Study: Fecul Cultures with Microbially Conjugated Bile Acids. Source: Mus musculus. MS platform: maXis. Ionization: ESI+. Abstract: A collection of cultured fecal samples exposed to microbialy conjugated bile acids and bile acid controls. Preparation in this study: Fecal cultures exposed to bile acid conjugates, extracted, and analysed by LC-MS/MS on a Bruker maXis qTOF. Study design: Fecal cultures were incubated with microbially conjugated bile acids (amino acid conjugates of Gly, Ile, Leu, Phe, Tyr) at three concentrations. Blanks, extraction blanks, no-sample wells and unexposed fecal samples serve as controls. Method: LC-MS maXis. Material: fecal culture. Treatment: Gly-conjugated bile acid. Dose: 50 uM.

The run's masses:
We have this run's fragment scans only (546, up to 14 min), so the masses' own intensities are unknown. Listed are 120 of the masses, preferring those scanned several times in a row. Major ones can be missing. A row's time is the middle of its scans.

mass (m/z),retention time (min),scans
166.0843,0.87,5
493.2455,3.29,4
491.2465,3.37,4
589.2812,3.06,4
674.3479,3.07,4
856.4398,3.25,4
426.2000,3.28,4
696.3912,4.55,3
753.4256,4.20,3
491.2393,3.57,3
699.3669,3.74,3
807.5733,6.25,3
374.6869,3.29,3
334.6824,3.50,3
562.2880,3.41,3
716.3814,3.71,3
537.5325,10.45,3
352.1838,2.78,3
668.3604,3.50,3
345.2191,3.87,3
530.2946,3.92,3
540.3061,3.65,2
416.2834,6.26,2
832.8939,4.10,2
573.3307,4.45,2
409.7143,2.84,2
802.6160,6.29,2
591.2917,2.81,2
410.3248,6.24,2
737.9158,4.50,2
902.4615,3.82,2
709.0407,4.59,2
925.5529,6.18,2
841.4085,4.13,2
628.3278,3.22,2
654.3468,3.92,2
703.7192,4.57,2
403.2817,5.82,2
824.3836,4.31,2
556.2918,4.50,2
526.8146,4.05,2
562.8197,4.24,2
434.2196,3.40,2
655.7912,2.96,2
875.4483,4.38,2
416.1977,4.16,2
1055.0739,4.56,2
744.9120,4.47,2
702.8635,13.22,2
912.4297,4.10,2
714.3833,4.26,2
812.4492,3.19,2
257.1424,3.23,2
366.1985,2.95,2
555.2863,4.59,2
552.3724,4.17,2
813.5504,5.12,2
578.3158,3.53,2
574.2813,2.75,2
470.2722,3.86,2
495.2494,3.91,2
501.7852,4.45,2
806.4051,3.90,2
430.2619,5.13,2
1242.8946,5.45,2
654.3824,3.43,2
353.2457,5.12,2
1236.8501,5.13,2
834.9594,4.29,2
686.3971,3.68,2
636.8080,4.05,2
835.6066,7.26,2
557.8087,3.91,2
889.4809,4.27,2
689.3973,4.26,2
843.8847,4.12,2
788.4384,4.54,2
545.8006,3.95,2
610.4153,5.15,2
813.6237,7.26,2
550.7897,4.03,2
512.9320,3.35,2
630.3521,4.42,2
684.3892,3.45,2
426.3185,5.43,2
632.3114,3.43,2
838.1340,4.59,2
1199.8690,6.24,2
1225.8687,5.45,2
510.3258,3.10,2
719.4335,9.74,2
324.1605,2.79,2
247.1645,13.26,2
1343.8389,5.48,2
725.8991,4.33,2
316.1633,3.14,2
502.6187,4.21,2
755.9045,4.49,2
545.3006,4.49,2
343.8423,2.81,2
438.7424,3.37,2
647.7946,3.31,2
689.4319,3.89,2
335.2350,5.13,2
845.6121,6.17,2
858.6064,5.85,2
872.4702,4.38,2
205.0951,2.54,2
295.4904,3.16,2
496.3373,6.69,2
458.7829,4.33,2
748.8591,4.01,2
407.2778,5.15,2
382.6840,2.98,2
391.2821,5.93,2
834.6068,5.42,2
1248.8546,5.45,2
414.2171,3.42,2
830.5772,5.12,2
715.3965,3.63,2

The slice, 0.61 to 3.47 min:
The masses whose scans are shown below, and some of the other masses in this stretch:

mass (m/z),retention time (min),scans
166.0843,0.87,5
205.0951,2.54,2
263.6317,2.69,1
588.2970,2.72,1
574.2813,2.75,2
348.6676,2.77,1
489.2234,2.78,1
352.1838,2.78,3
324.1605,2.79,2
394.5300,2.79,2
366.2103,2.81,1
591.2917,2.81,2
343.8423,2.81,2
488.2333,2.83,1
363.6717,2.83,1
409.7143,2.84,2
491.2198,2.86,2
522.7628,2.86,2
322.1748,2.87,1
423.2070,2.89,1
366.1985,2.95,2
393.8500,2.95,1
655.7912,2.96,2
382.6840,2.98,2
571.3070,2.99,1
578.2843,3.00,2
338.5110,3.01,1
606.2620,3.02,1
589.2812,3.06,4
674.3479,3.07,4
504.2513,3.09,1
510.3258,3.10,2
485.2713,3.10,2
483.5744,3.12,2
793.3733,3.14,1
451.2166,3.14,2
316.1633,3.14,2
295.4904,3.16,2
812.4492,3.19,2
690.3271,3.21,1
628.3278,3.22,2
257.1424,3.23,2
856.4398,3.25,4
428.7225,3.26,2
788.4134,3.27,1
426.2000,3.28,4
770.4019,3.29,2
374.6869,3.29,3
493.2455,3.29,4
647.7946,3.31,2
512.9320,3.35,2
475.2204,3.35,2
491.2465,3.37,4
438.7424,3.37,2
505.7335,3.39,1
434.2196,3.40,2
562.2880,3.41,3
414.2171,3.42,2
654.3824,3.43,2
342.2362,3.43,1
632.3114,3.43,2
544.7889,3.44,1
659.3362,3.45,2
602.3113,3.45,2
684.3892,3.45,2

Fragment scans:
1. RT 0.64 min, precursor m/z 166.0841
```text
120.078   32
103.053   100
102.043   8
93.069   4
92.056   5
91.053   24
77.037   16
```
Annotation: Tentatively Phenylalanine, NC(Cc1ccccc1)C(=O)O (C9H11NO2, [M+H]+).
Peaks: 120.078 C8H10N+ (CH2O2 lost) | 103.053 C8H7+ (CH5NO2 lost) | 93.069 C7H9+ (C2H3NO2 lost) | 91.053 C7H7+ (C2H5NO2 lost) | 77.037 C6H5+ (C3H7NO2 lost)
Candidates for C9H11NO2 [M+H]+, with the chance of each: Phenylalanine, NC(Cc1ccccc1)C(=O)O (0.68) | other (0.32)

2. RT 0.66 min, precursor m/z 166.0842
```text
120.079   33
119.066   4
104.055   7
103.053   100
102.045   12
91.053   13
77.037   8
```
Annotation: Tentatively Phenylalanine, NC(Cc1ccccc1)C(=O)O (C9H11NO2, [M+H]+).
Peaks: 120.079 C8H10N+ (CH2O2 lost) | 103.053 C8H7+ (CH5NO2 lost) | 91.053 C7H7+ (C2H5NO2 lost) | 77.037 C6H5+ (C3H7NO2 lost)
Candidates for C9H11NO2 [M+H]+, with the chance of each: Phenylalanine, NC(Cc1ccccc1)C(=O)O (0.68) | other (0.32)

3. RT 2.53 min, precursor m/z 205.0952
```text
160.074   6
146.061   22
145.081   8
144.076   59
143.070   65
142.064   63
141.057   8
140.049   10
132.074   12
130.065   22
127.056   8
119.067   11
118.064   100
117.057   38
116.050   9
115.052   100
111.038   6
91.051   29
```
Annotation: Likely formula C11H12N2O2 ([M+H]+, ion C11H13N2O2+). A better scan would help confirm this.
Peaks: 160.074 C10H10NO+ (CH3NO lost) | 142.064 C10H8N+ (CH5NO2 lost) | 140.049 C10H6N+ | 130.065 C9H8N+ (C2H5NO2 lost) | 118.064 C8H8N+ (C3H5NO2 lost) | 115.052 C9H7+ (C2H6N2O2 lost)

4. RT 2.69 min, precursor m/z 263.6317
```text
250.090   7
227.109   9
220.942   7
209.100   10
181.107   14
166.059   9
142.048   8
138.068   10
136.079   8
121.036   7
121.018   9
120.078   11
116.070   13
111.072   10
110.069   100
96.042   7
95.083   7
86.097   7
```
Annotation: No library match. Formula: undetermined.

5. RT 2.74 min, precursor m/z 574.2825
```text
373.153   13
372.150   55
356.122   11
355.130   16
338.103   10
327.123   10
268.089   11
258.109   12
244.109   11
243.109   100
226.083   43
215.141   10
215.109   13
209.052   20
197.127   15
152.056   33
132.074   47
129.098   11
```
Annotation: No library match. Formula: undetermined.

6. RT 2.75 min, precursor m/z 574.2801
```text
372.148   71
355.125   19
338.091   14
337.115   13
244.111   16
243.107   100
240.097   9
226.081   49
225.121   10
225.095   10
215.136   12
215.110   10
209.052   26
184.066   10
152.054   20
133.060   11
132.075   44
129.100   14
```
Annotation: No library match. Formula: undetermined.

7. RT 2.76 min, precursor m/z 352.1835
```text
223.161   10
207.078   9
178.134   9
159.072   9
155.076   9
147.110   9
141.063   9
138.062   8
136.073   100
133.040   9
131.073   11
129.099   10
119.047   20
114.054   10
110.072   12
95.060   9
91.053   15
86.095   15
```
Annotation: Best ion formula, uncertain: C17H26N3O5+.
Peaks: 207.078 C15H11O+ | 147.110 C6H15N2O2+ | 141.063 C6H9N2O2+ | 136.073 C8H10NO+ | 133.040 C7H5N2O+ | 114.054 C5H8NO2+ | 95.060 C5H7N2+ | 91.053 C7H7+ | 86.095 C5H12N+
Candidates for C17H25N3O5 [M+H]+, with the chance of each: Tyr-Leu-Gly, CC(C)CC(NC(=O)C(N)Cc1ccc(O)cc1)C(=O)NCC(=O)O (0.20) | Tyr-Ile-Gly, CCC(C)C(NC(=O)C(N)Cc1ccc(O)cc1)C(=O)NCC(=O)O (0.07) | Tyr-Ala-Val, CC(NC(=O)C(N)Cc1ccc(O)cc1)C(=O)NC(C(=O)O)C(C)C (0.05) | Tyr-Gly-Ile, CCC(C)C(NC(=O)CNC(=O)C(N)Cc1ccc(O)cc1)C(=O)O (0.04) | Gly-Tyr-Leu, CC(C)CC(NC(=O)C(Cc1ccc(O)cc1)NC(=O)CN)C(=O)O (0.04) | other (0.60)

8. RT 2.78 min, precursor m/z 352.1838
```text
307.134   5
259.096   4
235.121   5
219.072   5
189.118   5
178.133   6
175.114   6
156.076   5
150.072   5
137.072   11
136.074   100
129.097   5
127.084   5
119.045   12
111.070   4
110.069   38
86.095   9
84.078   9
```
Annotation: Likely formula C17H25N3O5 ([M+H]+, ion C17H26N3O5+). A better scan would help confirm this.
Peaks: 259.096 C15H15O4+ | 235.121 C16H15N2+ | 219.072 C11H11N2O3+ (C6H15NO2 lost) | 178.133 C10H16N3+ (C7H10O5 lost) | 156.076 C6H10N3O2+ (C11H16O3 lost) | 136.074 C8H10NO+ | 127.084 C6H11N2O+ | 119.045 C3H7N2O3+ | 110.069 C5H8N3+ | 86.095 C5H12N+ | 84.078 C5H10N+
Candidates for C17H25N3O5 [M+H]+, with the chance of each: CC(=O)NCCCCC(NC(=O)C(N)Cc1ccc(O)cc1)C(=O)O (in silico) (0.05) | Tyr-Val-Ala, CC(NC(=O)C(NC(=O)C(N)Cc1ccc(O)cc1)C(C)C)C(=O)O (0.04) | Tyr-Leu-Gly, CC(C)CC(NC(=O)C(N)Cc1ccc(O)cc1)C(=O)NCC(=O)O (0.04) | Tyr-Ala-Val, CC(NC(=O)C(N)Cc1ccc(O)cc1)C(=O)NC(C(=O)O)C(C)C (0.04) | Tyr-Ile-Gly, CCC(C)C(NC(=O)C(N)Cc1ccc(O)cc1)C(=O)NCC(=O)O (0.04) | other (0.79)

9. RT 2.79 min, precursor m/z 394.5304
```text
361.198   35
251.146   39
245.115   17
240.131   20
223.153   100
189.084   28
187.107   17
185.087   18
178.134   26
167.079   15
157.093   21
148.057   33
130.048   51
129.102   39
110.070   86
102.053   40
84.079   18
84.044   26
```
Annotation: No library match. Formula: undetermined. Small ions: 102.053 C4H8NO2+, 84.079 C5H10N+, 84.044 C4H6NO+.

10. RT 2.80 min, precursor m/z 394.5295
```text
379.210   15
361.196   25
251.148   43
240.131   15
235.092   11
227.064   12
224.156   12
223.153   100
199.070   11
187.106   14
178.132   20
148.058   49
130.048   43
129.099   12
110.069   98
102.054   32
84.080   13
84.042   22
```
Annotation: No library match. Formula: undetermined. Small ions: 102.054 C4H8NO2+, 84.080 C5H10N+.

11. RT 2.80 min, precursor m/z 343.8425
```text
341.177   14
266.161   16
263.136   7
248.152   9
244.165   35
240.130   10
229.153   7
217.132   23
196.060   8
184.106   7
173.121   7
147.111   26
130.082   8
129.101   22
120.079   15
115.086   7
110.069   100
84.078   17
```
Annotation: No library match. Formula: undetermined. Small ions: 115.086 C5H11N2O+.

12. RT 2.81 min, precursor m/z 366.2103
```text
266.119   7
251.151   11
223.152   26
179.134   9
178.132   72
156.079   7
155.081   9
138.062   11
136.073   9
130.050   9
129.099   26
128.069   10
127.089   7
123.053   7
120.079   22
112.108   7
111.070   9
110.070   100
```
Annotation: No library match. Formula: undetermined.

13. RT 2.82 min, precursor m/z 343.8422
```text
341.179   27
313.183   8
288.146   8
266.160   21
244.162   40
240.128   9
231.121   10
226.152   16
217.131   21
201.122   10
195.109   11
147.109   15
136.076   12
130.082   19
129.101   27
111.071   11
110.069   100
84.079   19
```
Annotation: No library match. Formula: undetermined. Small ions: 84.079 C5H10N+.

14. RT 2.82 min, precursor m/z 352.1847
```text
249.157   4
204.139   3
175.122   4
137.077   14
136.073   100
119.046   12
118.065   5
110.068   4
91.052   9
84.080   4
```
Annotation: [M+H]+ of C17H25N3O5; a weak lead is Tyr-Leu-Gly, CC(C)CC(NC(=O)C(N)Cc1ccc(O)cc1)C(=O)NCC(=O)O or something close to it.
Peaks: 249.157 C14H21N2O2+ (C3H5NO3 lost) | 136.073 C8H10NO+ | 118.065 C8H8N+ | 91.052 C7H7+
Candidates for C17H25N3O5 [M+H]+, with the chance of each: Tyr-Leu-Gly, CC(C)CC(NC(=O)C(N)Cc1ccc(O)cc1)C(=O)NCC(=O)O (0.17) | Tyr-Ile-Gly, CCC(C)C(NC(=O)C(N)Cc1ccc(O)cc1)C(=O)NCC(=O)O (0.05) | other (0.78)

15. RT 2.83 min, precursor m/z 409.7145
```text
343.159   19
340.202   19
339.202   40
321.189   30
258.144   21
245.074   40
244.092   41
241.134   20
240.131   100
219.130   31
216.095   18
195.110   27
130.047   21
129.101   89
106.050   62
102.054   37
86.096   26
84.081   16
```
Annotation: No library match. Formula: undetermined. Small ions: 102.054 C4H8NO2+, 86.096 C5H12N+, 84.081 C5H10N+.

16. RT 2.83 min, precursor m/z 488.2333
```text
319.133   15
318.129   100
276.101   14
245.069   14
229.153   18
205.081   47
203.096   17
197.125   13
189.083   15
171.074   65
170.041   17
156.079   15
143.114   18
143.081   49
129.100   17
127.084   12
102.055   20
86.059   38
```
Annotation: Best ion formula, uncertain: C24H34N5O4S+. A better scan would help confirm this.
Peaks: 318.129 C21H20NS+ | 229.153 C11H21N2O3+ | 197.125 C10H17N2O2+ | 171.074 C7H11N2O3+ | 156.079 C11H10N+ | 143.081 C6H11N2O2+ | 129.100 C6H13N2O+ | 102.055 C4H8NO2+ | 86.059 C4H8NO+
Candidates for C24H33N5O4S [M+H]+, with the chance of each: Cc1ncsc1-c1ccc(CNC(=O)C2CC(O)CN2C(=O)C(NC(=O)CN)C(C)(C)C)cc1 (0.25) | other (0.75)

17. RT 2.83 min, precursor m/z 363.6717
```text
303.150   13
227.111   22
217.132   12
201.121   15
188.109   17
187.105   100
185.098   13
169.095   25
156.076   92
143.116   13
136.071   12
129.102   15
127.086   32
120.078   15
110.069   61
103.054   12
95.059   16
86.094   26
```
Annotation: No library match. Formula: undetermined. Small ions: 86.094 C5H12N+.

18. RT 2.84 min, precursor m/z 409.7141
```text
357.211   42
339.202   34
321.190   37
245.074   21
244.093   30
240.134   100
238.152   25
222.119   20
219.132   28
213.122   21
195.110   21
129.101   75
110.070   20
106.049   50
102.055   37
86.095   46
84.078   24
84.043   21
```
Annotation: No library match. Formula: undetermined. Small ions: 102.055 C4H8NO2+, 86.095 C5H12N+.

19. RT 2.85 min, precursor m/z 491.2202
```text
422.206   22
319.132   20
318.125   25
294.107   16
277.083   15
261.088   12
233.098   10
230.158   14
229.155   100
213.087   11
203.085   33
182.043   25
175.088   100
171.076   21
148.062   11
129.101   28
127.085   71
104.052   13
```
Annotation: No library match. Formula: undetermined.

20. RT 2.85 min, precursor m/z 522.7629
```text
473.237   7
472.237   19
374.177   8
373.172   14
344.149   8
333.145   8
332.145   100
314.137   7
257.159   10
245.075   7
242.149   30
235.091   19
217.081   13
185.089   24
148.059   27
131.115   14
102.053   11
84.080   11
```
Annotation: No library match. Formula: undetermined. Small ions: 102.053 C4H8NO2+, 84.080 C5H10N+.

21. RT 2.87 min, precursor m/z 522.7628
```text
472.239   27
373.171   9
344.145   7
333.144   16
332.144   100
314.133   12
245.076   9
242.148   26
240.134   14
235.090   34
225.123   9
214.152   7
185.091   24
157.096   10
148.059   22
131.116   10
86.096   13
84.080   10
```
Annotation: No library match. Formula: undetermined. Small ions: 86.096 C5H12N+, 84.080 C5H10N+.

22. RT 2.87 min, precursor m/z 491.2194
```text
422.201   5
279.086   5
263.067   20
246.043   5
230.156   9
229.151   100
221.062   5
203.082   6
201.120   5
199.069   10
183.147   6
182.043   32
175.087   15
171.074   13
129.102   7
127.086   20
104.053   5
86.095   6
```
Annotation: Likely formula C20H34N4O8S ([M+H]+, ion C20H35N4O8S+). A better scan would help confirm this.
Peaks: 229.151 C11H21N2O3+ | 201.120 C9H17N2O3+ | 199.069 C8H11N2O4+ | 183.147 C10H19N2O+ | 182.043 C8H8NO4+ | 175.087 C7H15N2OS+ | 171.074 C7H11N2O3+ | 129.102 C6H13N2O+ | 127.086 C6H11N2O+ | 104.053 C4H10NS+ | 86.095 C5H12N+

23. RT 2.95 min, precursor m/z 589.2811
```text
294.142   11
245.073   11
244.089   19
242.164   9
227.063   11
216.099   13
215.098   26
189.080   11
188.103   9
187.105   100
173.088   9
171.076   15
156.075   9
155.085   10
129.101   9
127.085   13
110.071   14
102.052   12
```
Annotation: Likely formula C24H40N6O11 ([M+H]+, ion C24H41N6O11+). A better scan would help confirm this.
Peaks: 294.142 C14H20N3O4+ | 244.089 C9H14N3O5+ | 242.164 C15H20N3+ | 216.099 C13H14NO2+ | 187.105 C8H15N2O3+ | 171.076 C7H11N2O3+ | 156.075 C6H10N3O2+ | 155.085 C12H11+ | 129.101 C6H13N2O+ | 127.085 C6H11N2O+ | 110.071 C5H8N3+

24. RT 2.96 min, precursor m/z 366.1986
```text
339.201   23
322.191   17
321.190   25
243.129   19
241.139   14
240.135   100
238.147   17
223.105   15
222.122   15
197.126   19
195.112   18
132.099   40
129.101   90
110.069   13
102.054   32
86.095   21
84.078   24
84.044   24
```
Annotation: Best ion formula, uncertain: C18H28N3O5+. The call may need more than this one scan.
Peaks: 243.129 C11H19N2O4+ (C7H9NO lost) | 240.135 C16H18NO+ | 223.105 C11H15N2O3+ (C7H13NO2 lost) | 222.122 C11H16N3O2+ (C7H12O3 lost) | 197.126 C10H17N2O2+ (C8H11NO3 lost) | 195.112 C10H15N2O2+ (C8H13NO3 lost) | 132.099 C6H14NO2+ | 129.101 C6H13N2O+ | 110.069 C5H8N3+ | 102.054 C4H8NO2+ | 86.095 C5H12N+ | 84.078 C5H10N+ | 84.044 C4H6NO+

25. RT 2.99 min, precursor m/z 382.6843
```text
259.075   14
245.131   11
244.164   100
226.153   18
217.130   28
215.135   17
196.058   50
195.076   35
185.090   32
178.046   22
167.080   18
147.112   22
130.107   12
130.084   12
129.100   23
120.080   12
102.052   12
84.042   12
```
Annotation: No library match. Formula: undetermined. Small ions: 120.080 C8H10N+, 102.052 C4H8NO2+.

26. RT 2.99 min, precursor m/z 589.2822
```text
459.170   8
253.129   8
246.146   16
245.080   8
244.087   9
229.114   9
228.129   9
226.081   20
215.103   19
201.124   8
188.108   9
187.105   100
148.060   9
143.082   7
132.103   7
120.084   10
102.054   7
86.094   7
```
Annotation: Likely formula C24H40N6O11 ([M+H]+, ion C24H41N6O11+). A better scan would help confirm this.
Peaks: 246.146 C15H20NO2+ | 228.129 C5H18N5O5+ | 226.081 C9H12N3O4+ | 187.105 C8H15N2O3+ | 143.082 C11H11+ | 102.054 C4H8NO2+ | 86.094 C5H12N+
Candidates for C24H40N6O11 [M+H]+, with the chance of each: CC(C)CC(NC(=O)C(CC(N)=O)NC(=O)C(CCC(=O)O)NC(=O)C(NC(=O)C(N)CC(=O)O)C(C)C)C(=O)O (in silico) (0.06) | CCC(C)C(NC(=O)C(CC(N)=O)NC(=O)C(CCC(=O)O)NC(=O)C(NC(=O)C(N)CC(=O)O)C(C)C)C(=O)O (in silico) (0.04) | other (0.90)

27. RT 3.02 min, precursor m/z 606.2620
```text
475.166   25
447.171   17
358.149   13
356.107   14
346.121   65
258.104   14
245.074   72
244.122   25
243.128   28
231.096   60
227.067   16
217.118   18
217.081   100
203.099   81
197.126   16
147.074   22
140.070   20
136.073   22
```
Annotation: Likely formula C24H39N5O13 ([M+H]+, ion C24H40N5O13+).
Peaks: 358.149 C16H24NO8+ | 356.107 C14H18N3O8+ | 346.121 C13H20N3O8+ | 245.074 C9H13N2O6+ | 244.122 C5H18N5O6+ | 243.128 C6H19N4O6+ | 231.096 C9H15N2O5+ | 227.067 C14H11O3+ | 217.081 C8H13N2O5+ | 197.126 C10H17N2O2+ | 147.074 C5H11N2O3+ | 140.070 C7H10NO2+

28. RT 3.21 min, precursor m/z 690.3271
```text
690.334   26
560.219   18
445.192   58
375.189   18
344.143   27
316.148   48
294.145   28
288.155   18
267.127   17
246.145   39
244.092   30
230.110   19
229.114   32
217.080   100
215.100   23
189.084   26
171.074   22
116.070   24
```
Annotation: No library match. Formula: undetermined. Small ions: 116.070 C5H10NO2+.

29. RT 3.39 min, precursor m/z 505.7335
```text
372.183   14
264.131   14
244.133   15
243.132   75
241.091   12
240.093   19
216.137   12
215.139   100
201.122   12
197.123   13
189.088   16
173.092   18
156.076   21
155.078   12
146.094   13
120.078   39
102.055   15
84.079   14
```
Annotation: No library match. Formula: undetermined. Small ions: 102.055 C4H8NO2+, 84.079 C5H10N+.

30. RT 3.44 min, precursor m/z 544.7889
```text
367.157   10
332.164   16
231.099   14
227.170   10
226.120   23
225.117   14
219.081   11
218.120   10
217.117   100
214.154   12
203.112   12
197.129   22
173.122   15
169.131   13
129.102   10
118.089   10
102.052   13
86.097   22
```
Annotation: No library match. Formula: undetermined. Small ions: 102.052 C4H8NO2+, 86.097 C5H12N+.

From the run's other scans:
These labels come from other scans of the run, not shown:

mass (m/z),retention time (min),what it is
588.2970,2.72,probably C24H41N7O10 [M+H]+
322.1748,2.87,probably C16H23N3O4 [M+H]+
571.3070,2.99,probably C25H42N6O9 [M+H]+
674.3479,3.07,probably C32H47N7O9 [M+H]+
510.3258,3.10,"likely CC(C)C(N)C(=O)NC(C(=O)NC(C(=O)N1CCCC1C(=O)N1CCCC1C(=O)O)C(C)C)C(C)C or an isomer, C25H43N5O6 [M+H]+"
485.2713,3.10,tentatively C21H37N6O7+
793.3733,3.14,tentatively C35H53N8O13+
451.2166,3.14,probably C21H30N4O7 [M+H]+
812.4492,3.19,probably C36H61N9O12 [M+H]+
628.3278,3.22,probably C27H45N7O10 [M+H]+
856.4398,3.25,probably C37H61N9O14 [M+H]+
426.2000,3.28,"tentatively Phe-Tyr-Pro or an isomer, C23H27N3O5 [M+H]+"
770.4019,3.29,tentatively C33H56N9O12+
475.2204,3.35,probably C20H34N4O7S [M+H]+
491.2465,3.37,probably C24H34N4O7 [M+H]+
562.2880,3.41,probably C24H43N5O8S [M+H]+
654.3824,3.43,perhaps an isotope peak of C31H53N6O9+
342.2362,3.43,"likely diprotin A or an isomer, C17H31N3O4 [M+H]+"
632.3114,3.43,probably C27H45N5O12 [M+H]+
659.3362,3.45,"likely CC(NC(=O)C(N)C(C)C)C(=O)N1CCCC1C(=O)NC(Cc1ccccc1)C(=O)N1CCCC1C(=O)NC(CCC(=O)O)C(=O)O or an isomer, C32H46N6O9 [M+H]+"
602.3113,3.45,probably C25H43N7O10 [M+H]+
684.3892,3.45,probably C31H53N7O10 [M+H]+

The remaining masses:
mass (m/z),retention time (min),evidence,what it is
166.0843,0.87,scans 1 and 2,"tentatively Phenylalanine, C9H11NO2 [M+H]+"
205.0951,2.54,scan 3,probably C11H12N2O2 [M+H]+
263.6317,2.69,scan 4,unlabelled
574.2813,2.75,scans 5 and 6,unlabelled
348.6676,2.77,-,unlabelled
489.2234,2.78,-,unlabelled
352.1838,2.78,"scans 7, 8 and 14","tentatively Tyr-Leu-Gly or an isomer, C17H25N3O5 [M+H]+"
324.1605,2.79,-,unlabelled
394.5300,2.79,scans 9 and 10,unlabelled
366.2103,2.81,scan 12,unlabelled
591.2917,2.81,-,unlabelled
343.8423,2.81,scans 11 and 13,unlabelled
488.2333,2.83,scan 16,tentatively C24H34N5O4S+
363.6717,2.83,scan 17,unlabelled
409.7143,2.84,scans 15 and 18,unlabelled
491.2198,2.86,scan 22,probably C20H34N4O8S [M+H]+
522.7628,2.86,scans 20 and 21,unlabelled
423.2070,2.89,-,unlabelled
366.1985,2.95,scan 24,tentatively C18H28N3O5+
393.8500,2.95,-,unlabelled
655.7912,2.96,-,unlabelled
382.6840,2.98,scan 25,unlabelled
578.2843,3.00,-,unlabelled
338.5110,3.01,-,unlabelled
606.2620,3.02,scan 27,probably C24H39N5O13 [M+H]+
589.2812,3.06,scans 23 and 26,probably C24H40N6O11 [M+H]+
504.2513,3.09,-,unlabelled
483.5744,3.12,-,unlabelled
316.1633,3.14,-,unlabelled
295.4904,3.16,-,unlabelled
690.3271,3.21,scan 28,unlabelled
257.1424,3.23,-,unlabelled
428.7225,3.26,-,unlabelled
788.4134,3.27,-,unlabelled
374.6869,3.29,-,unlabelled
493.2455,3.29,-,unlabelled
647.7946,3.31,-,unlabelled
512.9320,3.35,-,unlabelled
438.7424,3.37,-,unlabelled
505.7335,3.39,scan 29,unlabelled
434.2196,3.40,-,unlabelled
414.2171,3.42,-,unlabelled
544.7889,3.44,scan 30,unlabelled